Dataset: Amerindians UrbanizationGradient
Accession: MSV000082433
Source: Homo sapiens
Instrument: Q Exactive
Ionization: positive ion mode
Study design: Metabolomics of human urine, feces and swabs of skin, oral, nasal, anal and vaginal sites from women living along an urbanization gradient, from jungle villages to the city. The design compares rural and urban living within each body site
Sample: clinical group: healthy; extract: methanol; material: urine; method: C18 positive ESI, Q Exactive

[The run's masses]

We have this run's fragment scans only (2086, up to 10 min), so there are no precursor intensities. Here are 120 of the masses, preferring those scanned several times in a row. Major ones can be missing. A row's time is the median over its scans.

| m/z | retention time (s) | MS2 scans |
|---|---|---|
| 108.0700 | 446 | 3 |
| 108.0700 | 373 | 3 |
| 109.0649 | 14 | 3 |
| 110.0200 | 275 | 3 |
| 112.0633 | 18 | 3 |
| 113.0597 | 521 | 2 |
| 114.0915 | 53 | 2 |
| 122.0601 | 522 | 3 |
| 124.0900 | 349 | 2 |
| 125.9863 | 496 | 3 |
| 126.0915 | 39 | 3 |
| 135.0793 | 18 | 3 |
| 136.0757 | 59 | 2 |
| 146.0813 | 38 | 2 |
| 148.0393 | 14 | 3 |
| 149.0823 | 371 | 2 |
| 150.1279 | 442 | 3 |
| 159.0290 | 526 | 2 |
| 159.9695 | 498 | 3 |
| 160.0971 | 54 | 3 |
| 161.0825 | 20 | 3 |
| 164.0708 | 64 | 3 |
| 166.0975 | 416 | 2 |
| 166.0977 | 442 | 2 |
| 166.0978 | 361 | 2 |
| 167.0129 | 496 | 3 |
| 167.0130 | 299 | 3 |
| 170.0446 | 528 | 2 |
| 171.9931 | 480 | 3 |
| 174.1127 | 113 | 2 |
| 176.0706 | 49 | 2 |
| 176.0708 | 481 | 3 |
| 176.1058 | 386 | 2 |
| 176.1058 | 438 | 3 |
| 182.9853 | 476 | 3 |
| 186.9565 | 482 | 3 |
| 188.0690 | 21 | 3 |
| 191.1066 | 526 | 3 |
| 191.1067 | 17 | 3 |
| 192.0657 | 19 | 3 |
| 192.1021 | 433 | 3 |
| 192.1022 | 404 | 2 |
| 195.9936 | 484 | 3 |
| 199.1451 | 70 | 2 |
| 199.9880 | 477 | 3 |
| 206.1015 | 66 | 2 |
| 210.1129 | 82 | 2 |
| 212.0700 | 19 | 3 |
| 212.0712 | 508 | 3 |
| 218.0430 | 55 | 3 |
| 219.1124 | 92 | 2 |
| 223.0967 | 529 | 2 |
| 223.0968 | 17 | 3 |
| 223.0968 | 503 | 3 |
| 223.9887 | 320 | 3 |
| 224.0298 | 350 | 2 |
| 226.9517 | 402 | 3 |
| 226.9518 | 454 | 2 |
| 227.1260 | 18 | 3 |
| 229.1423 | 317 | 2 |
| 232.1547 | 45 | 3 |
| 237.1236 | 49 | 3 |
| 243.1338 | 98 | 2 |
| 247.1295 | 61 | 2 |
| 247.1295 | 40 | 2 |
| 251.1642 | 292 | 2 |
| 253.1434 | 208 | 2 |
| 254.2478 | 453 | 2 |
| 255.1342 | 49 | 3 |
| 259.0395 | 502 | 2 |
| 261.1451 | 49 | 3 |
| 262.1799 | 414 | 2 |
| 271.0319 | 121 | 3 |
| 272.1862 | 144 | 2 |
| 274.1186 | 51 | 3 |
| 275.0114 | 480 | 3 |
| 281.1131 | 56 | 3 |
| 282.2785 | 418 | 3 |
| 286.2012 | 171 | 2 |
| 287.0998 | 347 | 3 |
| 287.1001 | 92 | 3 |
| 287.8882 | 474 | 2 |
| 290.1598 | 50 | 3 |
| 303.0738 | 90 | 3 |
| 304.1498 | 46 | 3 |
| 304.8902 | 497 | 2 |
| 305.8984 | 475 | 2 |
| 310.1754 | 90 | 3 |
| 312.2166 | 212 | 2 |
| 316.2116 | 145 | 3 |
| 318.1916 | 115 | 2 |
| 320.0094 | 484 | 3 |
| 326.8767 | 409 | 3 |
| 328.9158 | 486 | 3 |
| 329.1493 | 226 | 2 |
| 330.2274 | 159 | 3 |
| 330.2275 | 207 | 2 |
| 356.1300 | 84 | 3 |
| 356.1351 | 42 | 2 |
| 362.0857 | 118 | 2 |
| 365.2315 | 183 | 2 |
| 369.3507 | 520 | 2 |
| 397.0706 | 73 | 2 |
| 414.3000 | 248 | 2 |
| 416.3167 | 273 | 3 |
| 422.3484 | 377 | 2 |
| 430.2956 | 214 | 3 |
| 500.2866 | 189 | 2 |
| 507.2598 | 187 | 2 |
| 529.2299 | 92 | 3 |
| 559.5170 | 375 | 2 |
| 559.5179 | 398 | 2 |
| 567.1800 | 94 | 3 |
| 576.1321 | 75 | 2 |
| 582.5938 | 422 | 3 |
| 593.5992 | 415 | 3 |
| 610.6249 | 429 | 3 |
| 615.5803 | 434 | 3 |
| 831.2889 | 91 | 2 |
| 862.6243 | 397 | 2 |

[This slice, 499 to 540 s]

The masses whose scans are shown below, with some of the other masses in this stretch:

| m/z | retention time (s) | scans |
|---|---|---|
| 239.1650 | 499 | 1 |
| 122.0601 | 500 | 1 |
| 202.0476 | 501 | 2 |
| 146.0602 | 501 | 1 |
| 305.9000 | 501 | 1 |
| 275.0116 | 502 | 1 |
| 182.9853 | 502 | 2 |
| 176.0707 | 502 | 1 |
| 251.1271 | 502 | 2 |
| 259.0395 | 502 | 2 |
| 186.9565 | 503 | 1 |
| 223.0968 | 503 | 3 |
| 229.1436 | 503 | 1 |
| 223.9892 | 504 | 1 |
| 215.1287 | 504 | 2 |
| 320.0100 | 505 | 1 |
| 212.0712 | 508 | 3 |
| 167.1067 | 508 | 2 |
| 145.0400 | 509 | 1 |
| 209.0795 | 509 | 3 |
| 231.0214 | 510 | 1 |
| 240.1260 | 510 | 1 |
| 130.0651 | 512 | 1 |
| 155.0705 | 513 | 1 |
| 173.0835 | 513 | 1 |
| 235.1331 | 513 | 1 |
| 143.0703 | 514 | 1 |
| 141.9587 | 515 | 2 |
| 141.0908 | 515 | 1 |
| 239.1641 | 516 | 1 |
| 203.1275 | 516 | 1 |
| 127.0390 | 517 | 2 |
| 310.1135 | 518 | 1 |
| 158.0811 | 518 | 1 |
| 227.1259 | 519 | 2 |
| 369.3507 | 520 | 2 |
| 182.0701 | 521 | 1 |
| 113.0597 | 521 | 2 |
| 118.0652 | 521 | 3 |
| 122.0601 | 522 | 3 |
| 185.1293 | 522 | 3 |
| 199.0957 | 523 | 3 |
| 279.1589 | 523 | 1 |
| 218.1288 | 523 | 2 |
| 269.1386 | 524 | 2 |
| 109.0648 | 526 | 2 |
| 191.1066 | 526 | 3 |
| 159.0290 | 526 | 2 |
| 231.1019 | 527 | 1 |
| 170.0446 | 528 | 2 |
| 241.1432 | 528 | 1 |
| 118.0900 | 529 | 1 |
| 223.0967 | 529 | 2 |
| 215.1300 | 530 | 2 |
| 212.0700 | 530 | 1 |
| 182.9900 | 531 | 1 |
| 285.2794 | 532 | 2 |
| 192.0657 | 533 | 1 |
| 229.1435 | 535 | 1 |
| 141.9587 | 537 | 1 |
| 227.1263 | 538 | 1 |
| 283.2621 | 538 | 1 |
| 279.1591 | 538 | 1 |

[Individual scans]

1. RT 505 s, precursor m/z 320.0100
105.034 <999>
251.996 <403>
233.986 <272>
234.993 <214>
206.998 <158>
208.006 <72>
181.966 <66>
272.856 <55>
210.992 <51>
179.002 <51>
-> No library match. Tentative formulas, best first: C10H11ClN3O5S+ 0.11.

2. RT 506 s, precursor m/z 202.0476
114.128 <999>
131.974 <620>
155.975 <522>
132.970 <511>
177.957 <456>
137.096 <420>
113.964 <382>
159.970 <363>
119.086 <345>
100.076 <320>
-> Tentative composition C9H9NNaO3+. Another ion of the same compound would help confirm this. Some main peaks are unassigned, so the spectrum may be mixed.

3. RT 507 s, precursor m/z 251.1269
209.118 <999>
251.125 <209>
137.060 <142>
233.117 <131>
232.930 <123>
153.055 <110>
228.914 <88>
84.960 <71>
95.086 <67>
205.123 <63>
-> Tentative composition C14H19O4+. This scan alone may not settle the call. Estimated probability 0.78.
Assigned peaks: 233.117: C14H17O3+ loss of H2O; 209.118: C12H17O3+ loss of C2H2O; 205.123: C13H17O2+ loss of CH2O2; 153.055: C8H9O3+ loss of C6H10O; 137.060: C8H9O2+ loss of C6H10O2; 95.086: C7H11+ loss of C7H8O4

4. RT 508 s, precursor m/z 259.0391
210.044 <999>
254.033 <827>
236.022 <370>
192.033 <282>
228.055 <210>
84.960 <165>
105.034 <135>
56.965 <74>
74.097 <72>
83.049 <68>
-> Reads as metal adduct ion. Estimated probability 0.66.

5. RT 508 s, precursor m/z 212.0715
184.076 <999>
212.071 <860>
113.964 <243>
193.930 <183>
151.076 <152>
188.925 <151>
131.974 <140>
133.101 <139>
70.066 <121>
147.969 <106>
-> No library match. Tentative formulas, best first: C13H10NO2+ 0.19. Neutral losses: CO to 184.076. Low-mass fragments fit 133.101 C10H13+, 70.066 C4H8N+.

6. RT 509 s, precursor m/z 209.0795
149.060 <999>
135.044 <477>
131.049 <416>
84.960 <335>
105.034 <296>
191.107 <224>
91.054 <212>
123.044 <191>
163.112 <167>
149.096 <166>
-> Tentative composition C9H14NaO4+. Another ion of the same compound would help confirm this. Estimated probability 0.53.
Assigned peaks: 149.060: C9H9O2+; 135.044: C8H7O2+; 131.049: C9H7O+; 123.044: C7H7O2+; 105.034: C7H5O+; 91.054: C7H7+

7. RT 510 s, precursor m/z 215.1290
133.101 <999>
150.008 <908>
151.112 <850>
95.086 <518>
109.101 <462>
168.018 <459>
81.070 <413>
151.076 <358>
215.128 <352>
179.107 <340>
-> Tentative composition C11H19O4+. This scan alone may not settle the call. Estimated probability 0.90.
Assigned peaks: 215.128: precursor; 179.107: C11H15O2+ loss of 2 H2O; 151.112: C10H15O+ loss of CH2O2 + H2O; 151.076: C9H11O2+; 133.101: C10H13+; 109.101: C8H13+ loss of C3H6O4; 95.086: C7H11+ loss of C4H8O4; 81.070: C6H9+ loss of C5H10O4

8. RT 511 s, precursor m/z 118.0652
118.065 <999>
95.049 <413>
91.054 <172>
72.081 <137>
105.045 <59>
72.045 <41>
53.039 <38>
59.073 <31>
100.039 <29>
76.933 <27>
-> The ion is C8H8N+.

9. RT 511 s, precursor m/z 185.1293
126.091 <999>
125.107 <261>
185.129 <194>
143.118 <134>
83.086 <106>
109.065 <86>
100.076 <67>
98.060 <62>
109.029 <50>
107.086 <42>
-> Likely formula C9H16N2O2 ([M+H]+, ion C9H17N2O2+). Estimated probability 0.81.
Assigned peaks: 185.129: precursor; 143.118: C7H15N2O+ loss of C2H2O; 126.091: C7H12NO+ loss of C2H5NO; 125.107: C7H13N2+ loss of C2H4O2; 109.065: C7H9O+ loss of C2H8N2O; 107.086: C8H11+ loss of CH6N2O2; 100.076: C5H10NO+ loss of C4H7NO; 98.060: C5H8NO+ loss of C4H9NO; 83.086: C6H11+ loss of C3H6N2O2
Possible structures for C9H16N2O2 [M+H]+ (probability): N-[3-(2-oxopyrrolidin-1-yl)propyl]acetamide, CC(=O)NCCCN1CCCC1=O (24%); other (76%)

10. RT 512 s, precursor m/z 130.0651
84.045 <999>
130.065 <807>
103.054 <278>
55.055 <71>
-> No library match. Formula: undetermined. Neutral losses: HCN to 103.054. Low-mass fragments fit 103.054 C8H7+, 55.055 C4H7+.

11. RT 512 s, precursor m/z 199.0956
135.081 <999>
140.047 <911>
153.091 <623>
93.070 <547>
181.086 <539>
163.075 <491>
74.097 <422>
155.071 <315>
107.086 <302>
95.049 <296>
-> Likely formula C10H14O4 ([M+H]+, ion C10H15O4+). Estimated probability 0.80.
Assigned peaks: 181.086: C10H13O3+ loss of H2O; 163.075: C10H11O2+ loss of 2 H2O; 155.071: C8H11O3+ loss of C2H4O; 153.091: C9H13O2+ loss of CH2O2; 140.047: C7H8O3+•; 135.081: C9H11O+ loss of CH2O2 + H2O; 107.086: C8H11+ loss of C2H4O4; 95.049: C6H7O+ loss of C4H8O3; 93.070: C7H9+ loss of C3H6O4

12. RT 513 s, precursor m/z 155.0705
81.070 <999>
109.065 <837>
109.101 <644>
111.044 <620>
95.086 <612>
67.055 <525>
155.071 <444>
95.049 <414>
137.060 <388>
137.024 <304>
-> The ion is C8H11O3+. Estimated probability 1.00.
Assigned peaks: 155.071: precursor; 137.060: C8H9O2+ loss of H2O; 111.044: C6H7O2+ loss of C2H4O; 109.065: C7H9O+ loss of CH2O2; 95.049: C6H7O+ loss of C2H4O2; 81.070: C6H9+ loss of C2H2O3; 67.055: C5H7+ loss of C3H4O3

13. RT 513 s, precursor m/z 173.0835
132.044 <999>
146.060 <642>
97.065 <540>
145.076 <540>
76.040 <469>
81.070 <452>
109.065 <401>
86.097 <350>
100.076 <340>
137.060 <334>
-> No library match. Formula: undetermined. Low-mass fragments fit 145.076 C9H9N2+, 86.097 C5H12N+, 81.070 C6H9+. Possible markers: 86.097 (leucine or isoleucine immonium).

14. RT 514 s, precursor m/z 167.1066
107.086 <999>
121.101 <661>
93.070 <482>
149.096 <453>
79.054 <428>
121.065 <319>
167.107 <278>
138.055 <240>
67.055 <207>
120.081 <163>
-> Precursor ion composition C10H15O2+; no structure assigned.
Assigned peaks: 167.107: precursor; 149.096: C10H13O+ loss of H2O; 121.101: C9H13+ loss of CH2O2; 121.065: C8H9O+ loss of C2H6O; 107.086: C8H11+ loss of C2H4O2; 93.070: C7H9+ loss of C3H6O2; 79.054: C6H7+ loss of C4H8O2; 67.055: C5H7+ loss of C5H8O2

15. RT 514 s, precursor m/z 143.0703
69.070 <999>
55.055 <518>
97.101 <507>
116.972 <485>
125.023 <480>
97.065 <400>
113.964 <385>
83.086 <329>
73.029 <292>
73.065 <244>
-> The ion is C7H11O3+. Another ion of the same compound would help confirm this.

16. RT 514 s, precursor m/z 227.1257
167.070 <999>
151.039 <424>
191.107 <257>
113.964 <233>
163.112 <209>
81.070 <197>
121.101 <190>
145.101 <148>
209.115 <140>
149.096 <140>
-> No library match. Formula: undetermined. Neutral losses: H2O to 209.115.

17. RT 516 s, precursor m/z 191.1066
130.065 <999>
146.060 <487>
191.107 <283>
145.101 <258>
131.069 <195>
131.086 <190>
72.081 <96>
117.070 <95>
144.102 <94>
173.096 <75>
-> Likely formula C12H14O2 ([M+H]+, ion C12H15O2+). Some main peaks are unassigned, so the spectrum may be mixed.

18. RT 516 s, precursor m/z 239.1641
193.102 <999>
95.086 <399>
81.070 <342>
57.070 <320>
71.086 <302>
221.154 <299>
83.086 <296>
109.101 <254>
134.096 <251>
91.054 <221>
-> The ion is C14H23O3+. Estimated probability 0.99.
Assigned peaks: 221.154: C14H21O2+ loss of H2O; 109.101: C8H13+ loss of C6H10O3; 95.086: C7H11+ loss of C7H12O3; 91.054: C7H7+ loss of C7H16O3; 83.086: C6H11+ loss of C8H12O3; 81.070: C6H9+ loss of C8H14O3; 71.086: C5H11+ loss of C9H12O3; 57.070: C4H9+ loss of C10H14O3

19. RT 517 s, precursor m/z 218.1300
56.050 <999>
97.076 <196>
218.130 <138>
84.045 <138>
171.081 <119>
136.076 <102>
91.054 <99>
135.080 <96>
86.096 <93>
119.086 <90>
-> Tentatively Noramidopyrine, CNc1c(C)n(C)n(-c2ccccc2)c1=O (C12H15N3O, [M+H]+). Estimated probability 0.57.
Assigned peaks: 218.130: precursor; 136.076: C8H10NO+ loss of C4H6N2; 135.080: C9H11O+ loss of C3H5N3; 119.086: C9H11+ loss of C3H5N3O; 97.076: C5H9N2+ loss of C7H7NO; 91.054: C7H7+ loss of C5H9N3O; 86.096: C5H12N+ loss of C7H4N2O; 84.045: C4H6NO+ loss of C8H10N2; 56.050: C3H6N+ loss of C9H10N2O
Possible structures for C12H15N3O [M+H]+ (probability): Noramidopyrine, CNc1c(C)n(C)n(-c2ccccc2)c1=O (57%); other (43%)

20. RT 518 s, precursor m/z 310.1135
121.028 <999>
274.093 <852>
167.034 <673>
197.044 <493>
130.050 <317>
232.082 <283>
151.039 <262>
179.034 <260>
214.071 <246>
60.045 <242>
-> Level 2: N-acetylneuraminate | C11H19NO9 | [M+H]+ | CC(O)=NC1C(O)CC(O)(C(=O)O)OC1C(O)C(O)CO The isomer Aceneuramic acid (CC(=O)NC(C(O)CC(=O)C(=O)O)C(O)C(O)C(O)CO) fits about as well. Class: Organic oxygen compounds / Organooxygen compounds.
Assigned peaks: 274.093: C11H16NO7+ loss of 2 H2O; 232.082: C9H14NO6+ loss of C2H6O3; 214.071: C9H12NO5+; 197.044: C9H9O5+; 179.034: C9H7O4+; 167.034: C8H7O4+; 151.039: C8H7O3+; 130.050: C5H8NO3+ loss of C6H12O6; 121.028: C7H5O2+; 60.045: C2H6NO+

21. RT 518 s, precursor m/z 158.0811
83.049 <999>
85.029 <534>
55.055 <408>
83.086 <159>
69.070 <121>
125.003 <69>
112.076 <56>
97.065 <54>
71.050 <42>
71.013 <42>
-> The ion is C7H12NO3+. Estimated probability 1.00.
Assigned peaks: 112.076: C6H10NO+ loss of CH2O2; 97.065: C6H9O+ loss of CH3NO2; 85.029: C4H5O2+ loss of C3H7NO; 83.086: C6H11+ loss of CHNO3; 83.049: C5H7O+ loss of C2H5NO2; 71.050: C4H7O+ loss of C3H5NO2; 71.013: C3H3O2+ loss of C4H9NO; 69.070: C5H9+ loss of C2H3NO3; 55.055: C4H7+ loss of C3H5NO3

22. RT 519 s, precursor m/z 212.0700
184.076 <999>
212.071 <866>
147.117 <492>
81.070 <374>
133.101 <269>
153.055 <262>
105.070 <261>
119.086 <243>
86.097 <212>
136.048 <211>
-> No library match. Formula: undetermined. Neutral losses: CO to 184.076. Low-mass fragments fit 133.101 C10H13+, 119.086 C9H11+, 105.070 C8H9+, 86.097 C5H12N+, 81.070 C6H9+.

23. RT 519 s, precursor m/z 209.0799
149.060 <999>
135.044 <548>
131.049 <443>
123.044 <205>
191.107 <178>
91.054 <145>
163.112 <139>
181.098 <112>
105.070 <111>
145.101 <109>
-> The ion is C11H13O4+. Estimated probability 0.92.
Assigned peaks: 149.060: C9H9O2+ loss of C2H4O2; 135.044: C8H7O2+ loss of C3H6O2; 131.049: C9H7O+ loss of C2H6O3; 123.044: C7H7O2+ loss of C4H6O2; 105.070: C8H9+ loss of C3H4O4; 91.054: C7H7+ loss of C4H6O4

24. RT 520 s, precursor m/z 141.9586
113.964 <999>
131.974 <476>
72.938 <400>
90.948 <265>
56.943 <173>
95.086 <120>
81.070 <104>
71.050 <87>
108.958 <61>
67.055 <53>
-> Reads as inorganic or metal-containing ion. Estimated probability 0.80.

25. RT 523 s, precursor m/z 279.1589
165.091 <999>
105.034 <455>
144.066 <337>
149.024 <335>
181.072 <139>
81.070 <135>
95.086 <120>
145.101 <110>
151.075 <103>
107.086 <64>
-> Likely formula C16H22O4 ([M+H]+, ion C16H23O4+). Estimated probability 0.95.
Assigned peaks: 165.091: C10H13O2+ loss of C6H10O2; 151.075: C9H11O2+ loss of C7H12O2; 149.024: C8H5O3+ loss of C8H18O; 145.101: C11H13+ loss of C5H10O4; 107.086: C8H11+ loss of C8H12O4; 105.034: C7H5O+ loss of C9H18O3; 95.086: C7H11+ loss of C9H12O4; 81.070: C6H9+ loss of C10H14O4
Possible structures for C16H22O4 [M+H]+ (probability): alpha-Cehc, Cc1c(C)c2c(c(C)c1O)CCC(C)(CCC(=O)O)O2 (12%); alpha-tocopheronolactone, Cc1c(C)c(O)c(CCC2(C)CCC(=O)O2)c(C)c1O (12%); other (76%)

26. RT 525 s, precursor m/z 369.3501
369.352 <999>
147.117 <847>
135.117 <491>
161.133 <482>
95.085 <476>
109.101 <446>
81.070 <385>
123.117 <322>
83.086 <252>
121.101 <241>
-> The ion is C27H45+. Estimated probability 1.00. Likely class: Steroids and steroid derivatives.
Assigned peaks: 369.352: precursor; 161.133: C12H17+; 147.117: C11H15+; 135.117: C10H15+; 123.117: C9H15+; 121.101: C9H13+; 109.101: C8H13+; 95.085: C7H11+; 83.086: C6H11+; 81.070: C6H9+

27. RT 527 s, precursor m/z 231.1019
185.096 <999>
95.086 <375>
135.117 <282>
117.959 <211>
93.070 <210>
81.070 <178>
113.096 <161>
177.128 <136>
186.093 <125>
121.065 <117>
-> Likely formula C14H14O3 ([M+H]+, ion C14H15O3+). Estimated probability 0.94.
Assigned peaks: 185.096: C13H13O+ loss of CH2O2; 121.065: C8H9O+ loss of C6H6O2; 95.086: C7H11+ loss of C7H4O3; 93.070: C7H9+ loss of C7H6O3; 81.070: C6H9+ loss of C8H6O3

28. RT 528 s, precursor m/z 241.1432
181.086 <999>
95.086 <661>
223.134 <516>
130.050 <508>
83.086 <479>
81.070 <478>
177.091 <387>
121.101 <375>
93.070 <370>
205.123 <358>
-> Likely formula C13H20O4 ([M+H]+, ion C13H21O4+). Estimated probability 0.81.
Assigned peaks: 223.134: C13H19O3+ loss of H2O; 205.123: C13H17O2+ loss of 2 H2O; 181.086: C10H13O3+ loss of C3H8O; 177.091: C11H13O2+; 121.101: C9H13+ loss of C4H8O4; 95.086: C7H11+ loss of C6H10O4; 93.070: C7H9+ loss of C6H12O4; 83.086: C6H11+ loss of C7H10O4; 81.070: C6H9+ loss of C7H12O4

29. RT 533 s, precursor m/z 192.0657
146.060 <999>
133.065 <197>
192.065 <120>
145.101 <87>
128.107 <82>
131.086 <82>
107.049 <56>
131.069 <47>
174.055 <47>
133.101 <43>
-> Likely formula C10H9NO3 ([M+H]+, ion C10H10NO3+). Estimated probability 0.96.
Assigned peaks: 192.065: precursor; 174.055: C10H8NO2+ loss of H2O; 146.060: C9H8NO+ loss of CH2O2; 133.065: C9H9O+ loss of CHNO2; 107.049: C7H7O+ loss of C3H3NO2
Possible structures for C10H9NO3 [M+H]+ (probability): 5-hydroxyindole-3-acetic acid, O=C(O)Cc1c[nH]c2ccc(O)cc12 (11%); (2-oxo-2,3-dihydro-1H-indol-3-yl)acetic acid, O=C(O)CC1C(O)=Nc2ccccc21 (4%); other (85%)

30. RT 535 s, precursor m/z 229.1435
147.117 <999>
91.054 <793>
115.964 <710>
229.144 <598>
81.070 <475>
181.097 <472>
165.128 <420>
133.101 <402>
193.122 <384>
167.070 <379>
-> Likely formula C12H20O4 ([M+H]+, ion C12H21O4+). Estimated probability 0.98.
Assigned peaks: 229.144: precursor; 193.122: C12H17O2+ loss of 2 H2O; 167.070: C9H11O3+; 165.128: C11H17O+ loss of CH2O2 + H2O; 147.117: C11H15+; 133.101: C10H13+; 91.054: C7H7+; 81.070: C6H9+ loss of C6H12O4

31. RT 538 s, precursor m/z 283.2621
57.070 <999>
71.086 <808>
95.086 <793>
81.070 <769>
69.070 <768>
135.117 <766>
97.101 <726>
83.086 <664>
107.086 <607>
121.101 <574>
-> The ion is C18H35O2+. Estimated probability 1.00. Likely class: Fatty Acyls.
Assigned peaks: 135.117: C10H15+; 121.101: C9H13+; 107.086: C8H11+; 97.101: C7H13+ loss of C11H22O2; 95.086: C7H11+ loss of C11H24O2; 83.086: C6H11+; 81.070: C6H9+; 71.086: C5H11+; 69.070: C5H9+; 57.070: C4H9+

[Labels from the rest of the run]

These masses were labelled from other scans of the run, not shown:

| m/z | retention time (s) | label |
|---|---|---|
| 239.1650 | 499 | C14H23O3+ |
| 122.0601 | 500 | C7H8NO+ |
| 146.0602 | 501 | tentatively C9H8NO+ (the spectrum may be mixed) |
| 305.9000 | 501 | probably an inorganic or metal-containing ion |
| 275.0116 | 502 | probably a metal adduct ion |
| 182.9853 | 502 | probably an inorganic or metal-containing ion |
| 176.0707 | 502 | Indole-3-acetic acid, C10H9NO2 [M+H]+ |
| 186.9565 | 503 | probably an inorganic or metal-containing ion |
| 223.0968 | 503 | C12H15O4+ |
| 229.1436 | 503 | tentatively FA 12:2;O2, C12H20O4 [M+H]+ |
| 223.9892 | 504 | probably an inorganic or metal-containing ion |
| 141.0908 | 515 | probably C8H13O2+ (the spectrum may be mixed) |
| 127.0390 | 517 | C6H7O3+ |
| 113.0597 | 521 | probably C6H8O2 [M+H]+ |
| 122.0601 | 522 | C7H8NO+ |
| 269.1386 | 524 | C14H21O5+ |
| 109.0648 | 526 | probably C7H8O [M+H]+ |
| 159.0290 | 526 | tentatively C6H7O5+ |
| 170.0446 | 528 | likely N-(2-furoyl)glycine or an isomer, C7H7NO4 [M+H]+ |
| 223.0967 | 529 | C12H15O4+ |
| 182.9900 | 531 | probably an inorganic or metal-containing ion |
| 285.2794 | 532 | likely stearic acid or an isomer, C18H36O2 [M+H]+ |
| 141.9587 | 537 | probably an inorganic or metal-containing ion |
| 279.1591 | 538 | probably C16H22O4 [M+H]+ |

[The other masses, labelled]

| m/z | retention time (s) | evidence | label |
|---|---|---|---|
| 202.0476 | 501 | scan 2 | tentatively C9H9NNaO3+ (the spectrum may be mixed) |
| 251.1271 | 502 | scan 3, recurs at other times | tentatively C14H19O4+ (perhaps background, or a peak's tail) |
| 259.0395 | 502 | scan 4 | probably a metal adduct ion |
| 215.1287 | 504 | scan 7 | tentatively C11H19O4+ |
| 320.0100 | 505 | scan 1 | unknown |
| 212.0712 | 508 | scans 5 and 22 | unknown |
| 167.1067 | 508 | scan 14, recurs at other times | C10H15O2+ (perhaps background, or a peak's tail) |
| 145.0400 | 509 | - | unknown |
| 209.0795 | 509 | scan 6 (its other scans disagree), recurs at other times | tentatively C9H14NaO4+ (perhaps background, or a peak's tail) |
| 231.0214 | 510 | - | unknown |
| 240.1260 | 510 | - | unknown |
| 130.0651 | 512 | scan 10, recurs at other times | unknown (perhaps background, or a peak's tail) |
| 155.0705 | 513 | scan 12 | C8H11O3+ |
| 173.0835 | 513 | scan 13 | unknown |
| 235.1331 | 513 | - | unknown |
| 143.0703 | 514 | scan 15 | probably C7H11O3+ |
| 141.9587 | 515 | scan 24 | probably an inorganic or metal-containing ion |
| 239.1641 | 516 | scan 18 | C14H23O3+ |
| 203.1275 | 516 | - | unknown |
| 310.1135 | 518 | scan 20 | putatively N-acetylneuraminate or an isomer, C11H19NO9 [M+H]+ |
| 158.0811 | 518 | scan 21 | C7H12NO3+ |
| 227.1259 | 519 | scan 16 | unknown |
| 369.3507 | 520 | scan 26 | C27H45+ |
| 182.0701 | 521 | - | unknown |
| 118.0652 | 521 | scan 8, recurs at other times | probably C8H8N+ (perhaps background, or a peak's tail) |
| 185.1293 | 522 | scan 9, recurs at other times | probably C9H16N2O2 [M+H]+ (perhaps background, or a peak's tail) |
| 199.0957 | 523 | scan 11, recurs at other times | probably C10H14O4 [M+H]+ (perhaps background, or a peak's tail) |
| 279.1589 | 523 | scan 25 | probably C16H22O4 [M+H]+ |
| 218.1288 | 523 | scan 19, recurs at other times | tentatively Noramidopyrine, C12H15N3O [M+H]+ (perhaps background, or a peak's tail) |
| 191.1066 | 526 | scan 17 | probably C12H14O2 [M+H]+ (the spectrum may be mixed) |
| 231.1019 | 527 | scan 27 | probably C14H14O3 [M+H]+ |
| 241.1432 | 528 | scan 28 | probably C13H20O4 [M+H]+ |
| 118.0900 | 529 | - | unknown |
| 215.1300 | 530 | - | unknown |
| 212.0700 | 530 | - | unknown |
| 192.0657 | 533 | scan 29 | probably C10H9NO3 [M+H]+ |
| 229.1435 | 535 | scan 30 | probably C12H20O4 [M+H]+ |
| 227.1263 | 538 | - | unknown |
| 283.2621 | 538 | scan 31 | C18H35O2+ |